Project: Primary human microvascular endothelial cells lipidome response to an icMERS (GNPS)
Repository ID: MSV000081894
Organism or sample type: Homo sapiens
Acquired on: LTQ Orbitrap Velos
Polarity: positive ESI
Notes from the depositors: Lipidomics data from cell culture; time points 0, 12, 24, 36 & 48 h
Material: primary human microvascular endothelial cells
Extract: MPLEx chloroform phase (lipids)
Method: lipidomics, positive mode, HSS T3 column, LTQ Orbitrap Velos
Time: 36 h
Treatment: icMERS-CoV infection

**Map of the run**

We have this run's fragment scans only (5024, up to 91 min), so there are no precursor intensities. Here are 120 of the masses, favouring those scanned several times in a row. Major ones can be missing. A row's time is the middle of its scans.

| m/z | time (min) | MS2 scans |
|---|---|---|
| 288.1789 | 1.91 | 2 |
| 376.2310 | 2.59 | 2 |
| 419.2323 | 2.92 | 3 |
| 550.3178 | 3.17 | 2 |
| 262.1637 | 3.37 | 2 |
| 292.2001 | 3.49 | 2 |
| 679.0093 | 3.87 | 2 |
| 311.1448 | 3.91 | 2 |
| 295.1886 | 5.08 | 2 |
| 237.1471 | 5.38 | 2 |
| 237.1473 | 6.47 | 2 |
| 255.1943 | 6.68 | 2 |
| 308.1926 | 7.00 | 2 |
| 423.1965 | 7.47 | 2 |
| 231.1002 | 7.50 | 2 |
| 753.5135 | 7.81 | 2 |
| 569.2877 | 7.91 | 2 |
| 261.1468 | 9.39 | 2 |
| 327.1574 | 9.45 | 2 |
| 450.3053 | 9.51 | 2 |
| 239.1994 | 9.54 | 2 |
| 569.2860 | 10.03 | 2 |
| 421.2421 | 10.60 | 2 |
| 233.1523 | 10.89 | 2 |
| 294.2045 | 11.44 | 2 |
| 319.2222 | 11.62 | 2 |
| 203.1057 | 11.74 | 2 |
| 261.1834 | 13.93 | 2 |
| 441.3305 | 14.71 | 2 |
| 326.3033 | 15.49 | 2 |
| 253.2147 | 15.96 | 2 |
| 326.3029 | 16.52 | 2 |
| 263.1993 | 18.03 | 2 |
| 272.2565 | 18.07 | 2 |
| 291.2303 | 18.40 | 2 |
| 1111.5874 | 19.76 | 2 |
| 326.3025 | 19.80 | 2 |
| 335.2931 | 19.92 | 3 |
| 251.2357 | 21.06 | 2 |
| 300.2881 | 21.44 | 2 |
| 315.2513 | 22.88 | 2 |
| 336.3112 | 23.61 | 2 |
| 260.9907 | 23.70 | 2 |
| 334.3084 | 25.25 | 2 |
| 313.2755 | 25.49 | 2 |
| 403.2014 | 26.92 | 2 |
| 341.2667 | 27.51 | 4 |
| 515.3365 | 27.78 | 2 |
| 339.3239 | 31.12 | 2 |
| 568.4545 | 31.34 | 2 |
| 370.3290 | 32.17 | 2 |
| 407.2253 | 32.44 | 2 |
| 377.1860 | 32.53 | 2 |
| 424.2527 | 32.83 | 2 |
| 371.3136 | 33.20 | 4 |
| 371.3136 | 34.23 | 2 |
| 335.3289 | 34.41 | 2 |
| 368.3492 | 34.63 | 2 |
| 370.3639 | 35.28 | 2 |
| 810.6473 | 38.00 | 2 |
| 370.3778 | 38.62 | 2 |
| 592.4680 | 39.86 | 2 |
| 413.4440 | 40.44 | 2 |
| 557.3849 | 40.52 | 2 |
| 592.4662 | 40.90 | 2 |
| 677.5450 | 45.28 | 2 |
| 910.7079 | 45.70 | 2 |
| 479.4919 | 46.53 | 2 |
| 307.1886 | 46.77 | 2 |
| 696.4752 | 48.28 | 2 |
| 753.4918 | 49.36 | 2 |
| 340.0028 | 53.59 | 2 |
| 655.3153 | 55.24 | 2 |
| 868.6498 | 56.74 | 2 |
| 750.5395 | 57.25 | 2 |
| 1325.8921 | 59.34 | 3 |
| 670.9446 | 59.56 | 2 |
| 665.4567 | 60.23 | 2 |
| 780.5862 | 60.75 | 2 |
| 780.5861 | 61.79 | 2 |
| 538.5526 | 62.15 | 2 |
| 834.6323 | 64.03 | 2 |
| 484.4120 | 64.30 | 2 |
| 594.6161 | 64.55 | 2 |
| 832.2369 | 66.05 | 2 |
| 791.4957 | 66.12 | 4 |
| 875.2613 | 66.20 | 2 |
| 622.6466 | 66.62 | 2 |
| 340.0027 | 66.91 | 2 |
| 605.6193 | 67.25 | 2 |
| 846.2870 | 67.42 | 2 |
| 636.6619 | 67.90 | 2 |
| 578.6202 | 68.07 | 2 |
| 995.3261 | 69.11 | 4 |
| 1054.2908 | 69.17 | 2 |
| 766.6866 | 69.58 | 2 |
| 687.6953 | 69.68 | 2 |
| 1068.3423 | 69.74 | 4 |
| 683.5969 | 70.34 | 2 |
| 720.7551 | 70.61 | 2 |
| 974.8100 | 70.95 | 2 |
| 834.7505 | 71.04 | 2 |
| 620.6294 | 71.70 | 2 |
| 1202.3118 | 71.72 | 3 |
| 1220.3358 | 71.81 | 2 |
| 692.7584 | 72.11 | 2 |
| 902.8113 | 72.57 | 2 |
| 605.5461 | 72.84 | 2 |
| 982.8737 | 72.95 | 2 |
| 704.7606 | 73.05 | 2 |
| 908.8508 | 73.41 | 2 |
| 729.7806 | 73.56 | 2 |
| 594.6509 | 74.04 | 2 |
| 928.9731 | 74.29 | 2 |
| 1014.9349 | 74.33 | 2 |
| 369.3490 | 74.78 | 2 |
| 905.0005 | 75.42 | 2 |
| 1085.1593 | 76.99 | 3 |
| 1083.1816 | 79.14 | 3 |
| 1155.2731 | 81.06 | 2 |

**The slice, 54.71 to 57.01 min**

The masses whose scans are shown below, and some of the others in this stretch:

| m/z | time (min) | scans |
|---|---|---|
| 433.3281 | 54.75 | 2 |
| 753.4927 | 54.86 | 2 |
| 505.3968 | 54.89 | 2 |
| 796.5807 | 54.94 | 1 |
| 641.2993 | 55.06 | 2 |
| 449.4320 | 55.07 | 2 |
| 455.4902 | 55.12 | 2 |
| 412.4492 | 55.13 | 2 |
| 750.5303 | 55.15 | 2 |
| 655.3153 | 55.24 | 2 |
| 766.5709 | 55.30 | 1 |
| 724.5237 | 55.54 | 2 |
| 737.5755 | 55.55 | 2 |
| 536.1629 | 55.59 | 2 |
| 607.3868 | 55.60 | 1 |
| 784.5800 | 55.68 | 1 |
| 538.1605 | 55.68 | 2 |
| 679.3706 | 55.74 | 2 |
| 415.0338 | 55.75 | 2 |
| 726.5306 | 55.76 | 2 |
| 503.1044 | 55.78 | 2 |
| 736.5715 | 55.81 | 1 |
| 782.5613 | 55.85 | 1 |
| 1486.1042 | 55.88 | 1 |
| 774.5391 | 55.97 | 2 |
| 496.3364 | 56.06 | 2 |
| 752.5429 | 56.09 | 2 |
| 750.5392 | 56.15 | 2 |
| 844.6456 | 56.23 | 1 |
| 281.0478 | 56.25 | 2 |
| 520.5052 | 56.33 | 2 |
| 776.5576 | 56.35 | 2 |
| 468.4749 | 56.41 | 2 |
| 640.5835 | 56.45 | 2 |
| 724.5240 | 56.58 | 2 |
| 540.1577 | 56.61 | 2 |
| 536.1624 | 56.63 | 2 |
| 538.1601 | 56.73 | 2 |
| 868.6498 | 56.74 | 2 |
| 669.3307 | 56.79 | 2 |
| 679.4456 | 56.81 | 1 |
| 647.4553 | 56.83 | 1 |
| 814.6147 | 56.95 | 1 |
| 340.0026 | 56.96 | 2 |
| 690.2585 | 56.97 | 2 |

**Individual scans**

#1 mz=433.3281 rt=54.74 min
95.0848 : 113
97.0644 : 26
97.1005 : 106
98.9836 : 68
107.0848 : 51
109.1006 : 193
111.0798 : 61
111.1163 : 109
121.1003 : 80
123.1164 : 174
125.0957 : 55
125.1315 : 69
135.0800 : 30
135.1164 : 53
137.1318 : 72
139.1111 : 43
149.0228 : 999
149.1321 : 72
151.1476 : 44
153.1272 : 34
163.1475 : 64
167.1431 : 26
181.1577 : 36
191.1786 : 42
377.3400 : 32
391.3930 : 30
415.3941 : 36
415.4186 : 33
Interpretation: Likely formula C27H44O4 ([M+H]+, ion C27H45O4+).
Assigned peaks: m/z 95.0848 C7H11+; m/z 97.1005 C7H13+; m/z 107.0848 C8H11+; m/z 109.1006 C8H13+; m/z 111.0798 C7H11O+; m/z 111.1163 C8H15+; m/z 121.1003 C9H13+; m/z 123.1164 C9H15+; m/z 125.0957 C8H13O+; m/z 125.1315 C9H17+; m/z 135.1164 C10H15+; m/z 137.1318 C10H17+; m/z 139.1111 C9H15O+; m/z 149.0228 C8H5O3+; m/z 149.1321 C11H17+; m/z 151.1476 C11H19+; m/z 163.1475 C12H19+; m/z 191.1786 C14H23+

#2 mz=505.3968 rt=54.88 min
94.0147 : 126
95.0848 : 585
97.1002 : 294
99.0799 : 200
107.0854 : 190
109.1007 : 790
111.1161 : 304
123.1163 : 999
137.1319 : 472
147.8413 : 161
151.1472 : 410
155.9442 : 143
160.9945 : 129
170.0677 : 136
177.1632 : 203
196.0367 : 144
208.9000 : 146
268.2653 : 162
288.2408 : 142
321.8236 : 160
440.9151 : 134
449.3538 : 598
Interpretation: By mass alone: 151.1472 C11H19+, 137.1319 C10H17+, 123.1163 C9H15+, 111.1161 C8H15+, 109.1007 C8H13+, 107.0854 C8H11+, 99.0799 C6H11O+, 97.1002 C7H13+, 95.0848 C7H11+.

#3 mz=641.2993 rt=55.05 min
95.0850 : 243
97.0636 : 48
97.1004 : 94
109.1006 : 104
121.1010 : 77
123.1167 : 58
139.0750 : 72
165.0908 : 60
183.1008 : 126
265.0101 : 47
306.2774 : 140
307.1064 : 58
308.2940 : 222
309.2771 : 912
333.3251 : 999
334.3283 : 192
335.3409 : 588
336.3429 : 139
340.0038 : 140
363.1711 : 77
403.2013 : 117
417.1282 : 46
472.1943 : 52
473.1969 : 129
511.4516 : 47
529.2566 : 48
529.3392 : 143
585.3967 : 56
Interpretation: By mass alone: 165.0908 C10H13O2+, 139.0750 C8H11O2+, 123.1167 C9H15+, 121.1010 C9H13+, 109.1006 C8H13+, 97.1004 C7H13+, 95.0850 C7H11+.

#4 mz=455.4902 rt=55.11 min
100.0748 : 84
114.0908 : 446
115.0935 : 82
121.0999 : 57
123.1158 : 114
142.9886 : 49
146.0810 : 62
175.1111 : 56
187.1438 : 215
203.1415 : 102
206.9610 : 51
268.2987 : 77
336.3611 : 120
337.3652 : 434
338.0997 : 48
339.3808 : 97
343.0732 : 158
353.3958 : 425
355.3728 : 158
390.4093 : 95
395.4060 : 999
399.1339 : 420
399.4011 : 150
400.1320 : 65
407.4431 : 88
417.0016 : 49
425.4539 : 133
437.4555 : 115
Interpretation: By mass alone: 146.0810 C6H12NO3+, 123.1158 C9H15+, 121.0999 C9H13+, 114.0908 C6H12NO+.

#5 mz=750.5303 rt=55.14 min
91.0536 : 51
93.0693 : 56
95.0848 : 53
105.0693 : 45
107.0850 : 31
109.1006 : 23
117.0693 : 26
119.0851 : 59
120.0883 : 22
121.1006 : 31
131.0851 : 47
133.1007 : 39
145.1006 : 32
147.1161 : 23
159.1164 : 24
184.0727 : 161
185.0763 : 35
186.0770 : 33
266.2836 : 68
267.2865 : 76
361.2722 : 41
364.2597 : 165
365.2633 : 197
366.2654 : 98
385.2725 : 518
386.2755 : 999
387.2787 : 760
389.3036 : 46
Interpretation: By mass alone: 119.0851 C9H11+, 95.0848 C7H11+, 93.0693 C7H9+, 91.0536 C7H7+.

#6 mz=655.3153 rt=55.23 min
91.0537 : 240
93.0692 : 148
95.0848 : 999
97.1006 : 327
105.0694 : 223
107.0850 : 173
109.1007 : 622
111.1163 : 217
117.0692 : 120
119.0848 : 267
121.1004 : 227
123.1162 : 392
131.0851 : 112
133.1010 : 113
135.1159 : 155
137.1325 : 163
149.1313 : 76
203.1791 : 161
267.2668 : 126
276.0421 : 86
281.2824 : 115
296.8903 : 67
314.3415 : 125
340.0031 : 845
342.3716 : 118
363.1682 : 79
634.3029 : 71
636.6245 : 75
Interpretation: By mass alone: 149.1313 C11H17+, 137.1325 C10H17+, 135.1159 C10H15+, 133.1010 C10H13+, 131.0851 C10H11+, 123.1162 C9H15+, 121.1004 C9H13+, 119.0848 C9H11+, 117.0692 C9H9+, 111.1163 C8H15+, 109.1007 C8H13+, 107.0850 C8H11+, 105.0694 C8H9+, 97.1006 C7H13+, 95.0848 C7H11+, 93.0692 C7H9+, 91.0537 C7H7+. Possible markers: 91.0537 (benzyl or tropylium).

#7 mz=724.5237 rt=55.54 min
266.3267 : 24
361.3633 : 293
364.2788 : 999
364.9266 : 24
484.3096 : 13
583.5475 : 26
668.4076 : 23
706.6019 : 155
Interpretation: Composition C41H75NO7P+; not identified further. This scan alone may not settle the call.

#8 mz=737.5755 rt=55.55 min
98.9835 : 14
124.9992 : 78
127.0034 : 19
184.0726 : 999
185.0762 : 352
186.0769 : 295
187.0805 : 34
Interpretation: Ion formula probably C39H82N2O8P+. This scan alone may not settle the call.
Assigned peaks: m/z 124.9992 C2H6O4P+; m/z 184.0726 C5H15NO4P+

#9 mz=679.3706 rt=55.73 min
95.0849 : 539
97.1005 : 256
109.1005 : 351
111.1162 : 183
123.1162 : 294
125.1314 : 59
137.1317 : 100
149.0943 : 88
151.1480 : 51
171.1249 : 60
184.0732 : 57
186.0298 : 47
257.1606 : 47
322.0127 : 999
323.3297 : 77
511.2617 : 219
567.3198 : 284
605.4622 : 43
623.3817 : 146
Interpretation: By mass alone: 151.1480 C11H19+, 137.1317 C10H17+, 125.1314 C9H17+, 123.1162 C9H15+, 111.1162 C8H15+, 109.1005 C8H13+, 97.1005 C7H13+, 95.0849 C7H11+.

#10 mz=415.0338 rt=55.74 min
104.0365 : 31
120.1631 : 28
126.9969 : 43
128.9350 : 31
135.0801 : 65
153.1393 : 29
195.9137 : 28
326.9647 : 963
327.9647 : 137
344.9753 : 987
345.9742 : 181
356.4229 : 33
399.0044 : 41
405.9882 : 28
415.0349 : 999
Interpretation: Reads as inorganic or metal-containing ion.

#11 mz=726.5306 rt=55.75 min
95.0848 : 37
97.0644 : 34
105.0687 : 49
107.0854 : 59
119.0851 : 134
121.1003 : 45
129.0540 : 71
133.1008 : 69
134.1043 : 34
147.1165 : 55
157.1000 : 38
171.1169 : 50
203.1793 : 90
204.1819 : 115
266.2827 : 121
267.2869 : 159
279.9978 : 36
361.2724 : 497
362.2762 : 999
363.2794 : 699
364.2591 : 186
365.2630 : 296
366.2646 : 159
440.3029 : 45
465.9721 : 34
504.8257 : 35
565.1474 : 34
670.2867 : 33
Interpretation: Ion formula probably C41H75NO7P+. The selected precursor is its M+2 isotope peak.

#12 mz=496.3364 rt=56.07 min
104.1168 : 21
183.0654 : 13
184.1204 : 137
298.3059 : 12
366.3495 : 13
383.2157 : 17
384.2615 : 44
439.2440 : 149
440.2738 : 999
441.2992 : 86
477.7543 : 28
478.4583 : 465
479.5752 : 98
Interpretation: Composition C24H51NO7P+; not identified further. Likely class: Glycerophospholipids. This scan alone may not settle the call.
Assigned peaks: m/z 440.2738 C20H43NO7P+ (loss of C4H8)

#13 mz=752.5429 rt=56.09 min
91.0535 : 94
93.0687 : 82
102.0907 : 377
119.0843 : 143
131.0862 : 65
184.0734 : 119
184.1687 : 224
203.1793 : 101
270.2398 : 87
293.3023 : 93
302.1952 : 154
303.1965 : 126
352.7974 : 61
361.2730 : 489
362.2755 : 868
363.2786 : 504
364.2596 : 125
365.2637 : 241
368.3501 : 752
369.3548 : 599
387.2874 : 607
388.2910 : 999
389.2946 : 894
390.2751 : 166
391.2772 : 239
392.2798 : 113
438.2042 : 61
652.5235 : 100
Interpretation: By mass alone: 119.0843 C9H11+, 102.0907 C5H12NO+, 91.0535 C7H7+.

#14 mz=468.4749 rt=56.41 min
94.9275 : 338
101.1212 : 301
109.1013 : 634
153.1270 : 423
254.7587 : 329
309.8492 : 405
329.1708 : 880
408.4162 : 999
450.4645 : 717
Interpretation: Ion formula probably C30H62NO2+.

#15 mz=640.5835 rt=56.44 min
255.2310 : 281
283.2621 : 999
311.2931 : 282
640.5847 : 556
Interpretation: Ion formula probably C39H78NO5+.
Assigned peaks: m/z 255.2310 C16H31O2+; m/z 283.2621 C18H35O2+; m/z 311.2931 C20H39O2+; m/z 640.5847 precursor

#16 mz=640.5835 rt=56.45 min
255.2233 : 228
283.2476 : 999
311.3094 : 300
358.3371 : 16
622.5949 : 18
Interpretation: Ion formula probably C39H78NO5+. Some main peaks are unassigned, so the spectrum may be mixed.

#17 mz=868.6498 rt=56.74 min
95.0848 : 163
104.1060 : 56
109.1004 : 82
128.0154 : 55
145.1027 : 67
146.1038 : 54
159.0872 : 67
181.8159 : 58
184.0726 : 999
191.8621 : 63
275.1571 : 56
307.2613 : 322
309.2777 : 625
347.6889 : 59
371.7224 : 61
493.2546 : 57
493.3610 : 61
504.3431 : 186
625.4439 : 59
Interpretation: By mass alone: 109.1004 C8H13+, 104.1060 C5H14NO+, 95.0848 C7H11+.

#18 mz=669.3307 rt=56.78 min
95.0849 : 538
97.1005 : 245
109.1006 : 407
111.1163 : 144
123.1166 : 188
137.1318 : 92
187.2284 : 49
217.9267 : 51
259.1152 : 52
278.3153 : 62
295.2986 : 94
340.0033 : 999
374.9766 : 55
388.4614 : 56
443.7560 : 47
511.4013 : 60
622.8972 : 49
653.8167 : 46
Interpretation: By mass alone: 137.1318 C10H17+, 123.1166 C9H15+, 111.1163 C8H15+, 109.1006 C8H13+, 97.1005 C7H13+, 95.0849 C7H11+.

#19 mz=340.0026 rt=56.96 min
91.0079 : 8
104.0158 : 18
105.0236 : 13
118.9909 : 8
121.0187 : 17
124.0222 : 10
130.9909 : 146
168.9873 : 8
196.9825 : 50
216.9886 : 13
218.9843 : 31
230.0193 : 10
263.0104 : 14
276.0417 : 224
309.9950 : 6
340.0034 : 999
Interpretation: Ranked ion formulas (unconfirmed): C12H10N3O5S2+, score 0.08.

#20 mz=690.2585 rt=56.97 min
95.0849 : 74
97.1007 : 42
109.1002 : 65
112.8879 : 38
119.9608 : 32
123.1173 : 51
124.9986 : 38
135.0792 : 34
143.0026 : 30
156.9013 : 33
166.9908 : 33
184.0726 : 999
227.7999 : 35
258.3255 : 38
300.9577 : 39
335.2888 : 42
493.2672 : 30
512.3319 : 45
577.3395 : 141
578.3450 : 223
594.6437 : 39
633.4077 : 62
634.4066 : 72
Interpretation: By mass alone: 109.1002 C8H13+, 95.0849 C7H11+.

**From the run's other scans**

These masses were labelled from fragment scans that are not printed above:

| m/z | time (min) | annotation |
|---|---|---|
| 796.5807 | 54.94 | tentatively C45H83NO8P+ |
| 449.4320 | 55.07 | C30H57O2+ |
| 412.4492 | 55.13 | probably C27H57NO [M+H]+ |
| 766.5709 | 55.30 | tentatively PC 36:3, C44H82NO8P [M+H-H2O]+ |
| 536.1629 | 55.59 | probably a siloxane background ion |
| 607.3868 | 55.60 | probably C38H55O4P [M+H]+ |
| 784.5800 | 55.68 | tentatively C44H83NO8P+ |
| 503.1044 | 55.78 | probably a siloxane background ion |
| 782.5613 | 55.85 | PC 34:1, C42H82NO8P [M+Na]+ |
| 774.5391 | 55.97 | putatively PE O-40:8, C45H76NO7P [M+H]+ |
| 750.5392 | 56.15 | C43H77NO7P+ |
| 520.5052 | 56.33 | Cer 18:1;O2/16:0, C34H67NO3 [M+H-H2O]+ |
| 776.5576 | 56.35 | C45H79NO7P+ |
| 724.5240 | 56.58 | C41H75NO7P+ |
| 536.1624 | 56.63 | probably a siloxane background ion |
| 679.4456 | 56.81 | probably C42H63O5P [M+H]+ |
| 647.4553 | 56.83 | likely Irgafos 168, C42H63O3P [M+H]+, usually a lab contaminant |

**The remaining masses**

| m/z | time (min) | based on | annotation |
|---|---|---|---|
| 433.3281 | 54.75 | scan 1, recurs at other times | probably C27H44O4 [M+H]+ (perhaps background, or a peak's tail) |
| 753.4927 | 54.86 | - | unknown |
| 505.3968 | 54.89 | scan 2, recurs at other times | unknown (perhaps background, or a peak's tail) |
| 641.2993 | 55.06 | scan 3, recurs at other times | unknown (perhaps background, or a peak's tail) |
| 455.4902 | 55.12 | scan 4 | unknown |
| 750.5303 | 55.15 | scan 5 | unknown |
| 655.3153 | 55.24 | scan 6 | unknown |
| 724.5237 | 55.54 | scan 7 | probably C41H75NO7P+ |
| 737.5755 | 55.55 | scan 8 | tentatively C39H82N2O8P+ |
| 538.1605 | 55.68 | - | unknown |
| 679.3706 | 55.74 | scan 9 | unknown |
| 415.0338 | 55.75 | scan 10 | probably an inorganic or metal-containing ion |
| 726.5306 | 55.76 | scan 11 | perhaps an isotope peak of C41H75NO7P+ |
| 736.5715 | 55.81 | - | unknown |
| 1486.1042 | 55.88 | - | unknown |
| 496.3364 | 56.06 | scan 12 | probably C24H51NO7P+ |
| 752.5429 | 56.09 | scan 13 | unknown |
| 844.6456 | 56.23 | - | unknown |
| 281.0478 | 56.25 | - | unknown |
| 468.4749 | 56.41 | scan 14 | tentatively C30H62NO2+ |
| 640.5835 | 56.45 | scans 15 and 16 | tentatively C39H78NO5+ |
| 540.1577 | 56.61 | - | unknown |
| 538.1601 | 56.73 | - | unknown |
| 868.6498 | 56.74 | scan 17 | unknown |
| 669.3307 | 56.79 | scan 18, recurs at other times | unknown (perhaps background, or a peak's tail) |
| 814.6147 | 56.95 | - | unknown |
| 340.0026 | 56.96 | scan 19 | unknown |
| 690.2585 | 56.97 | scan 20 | unknown |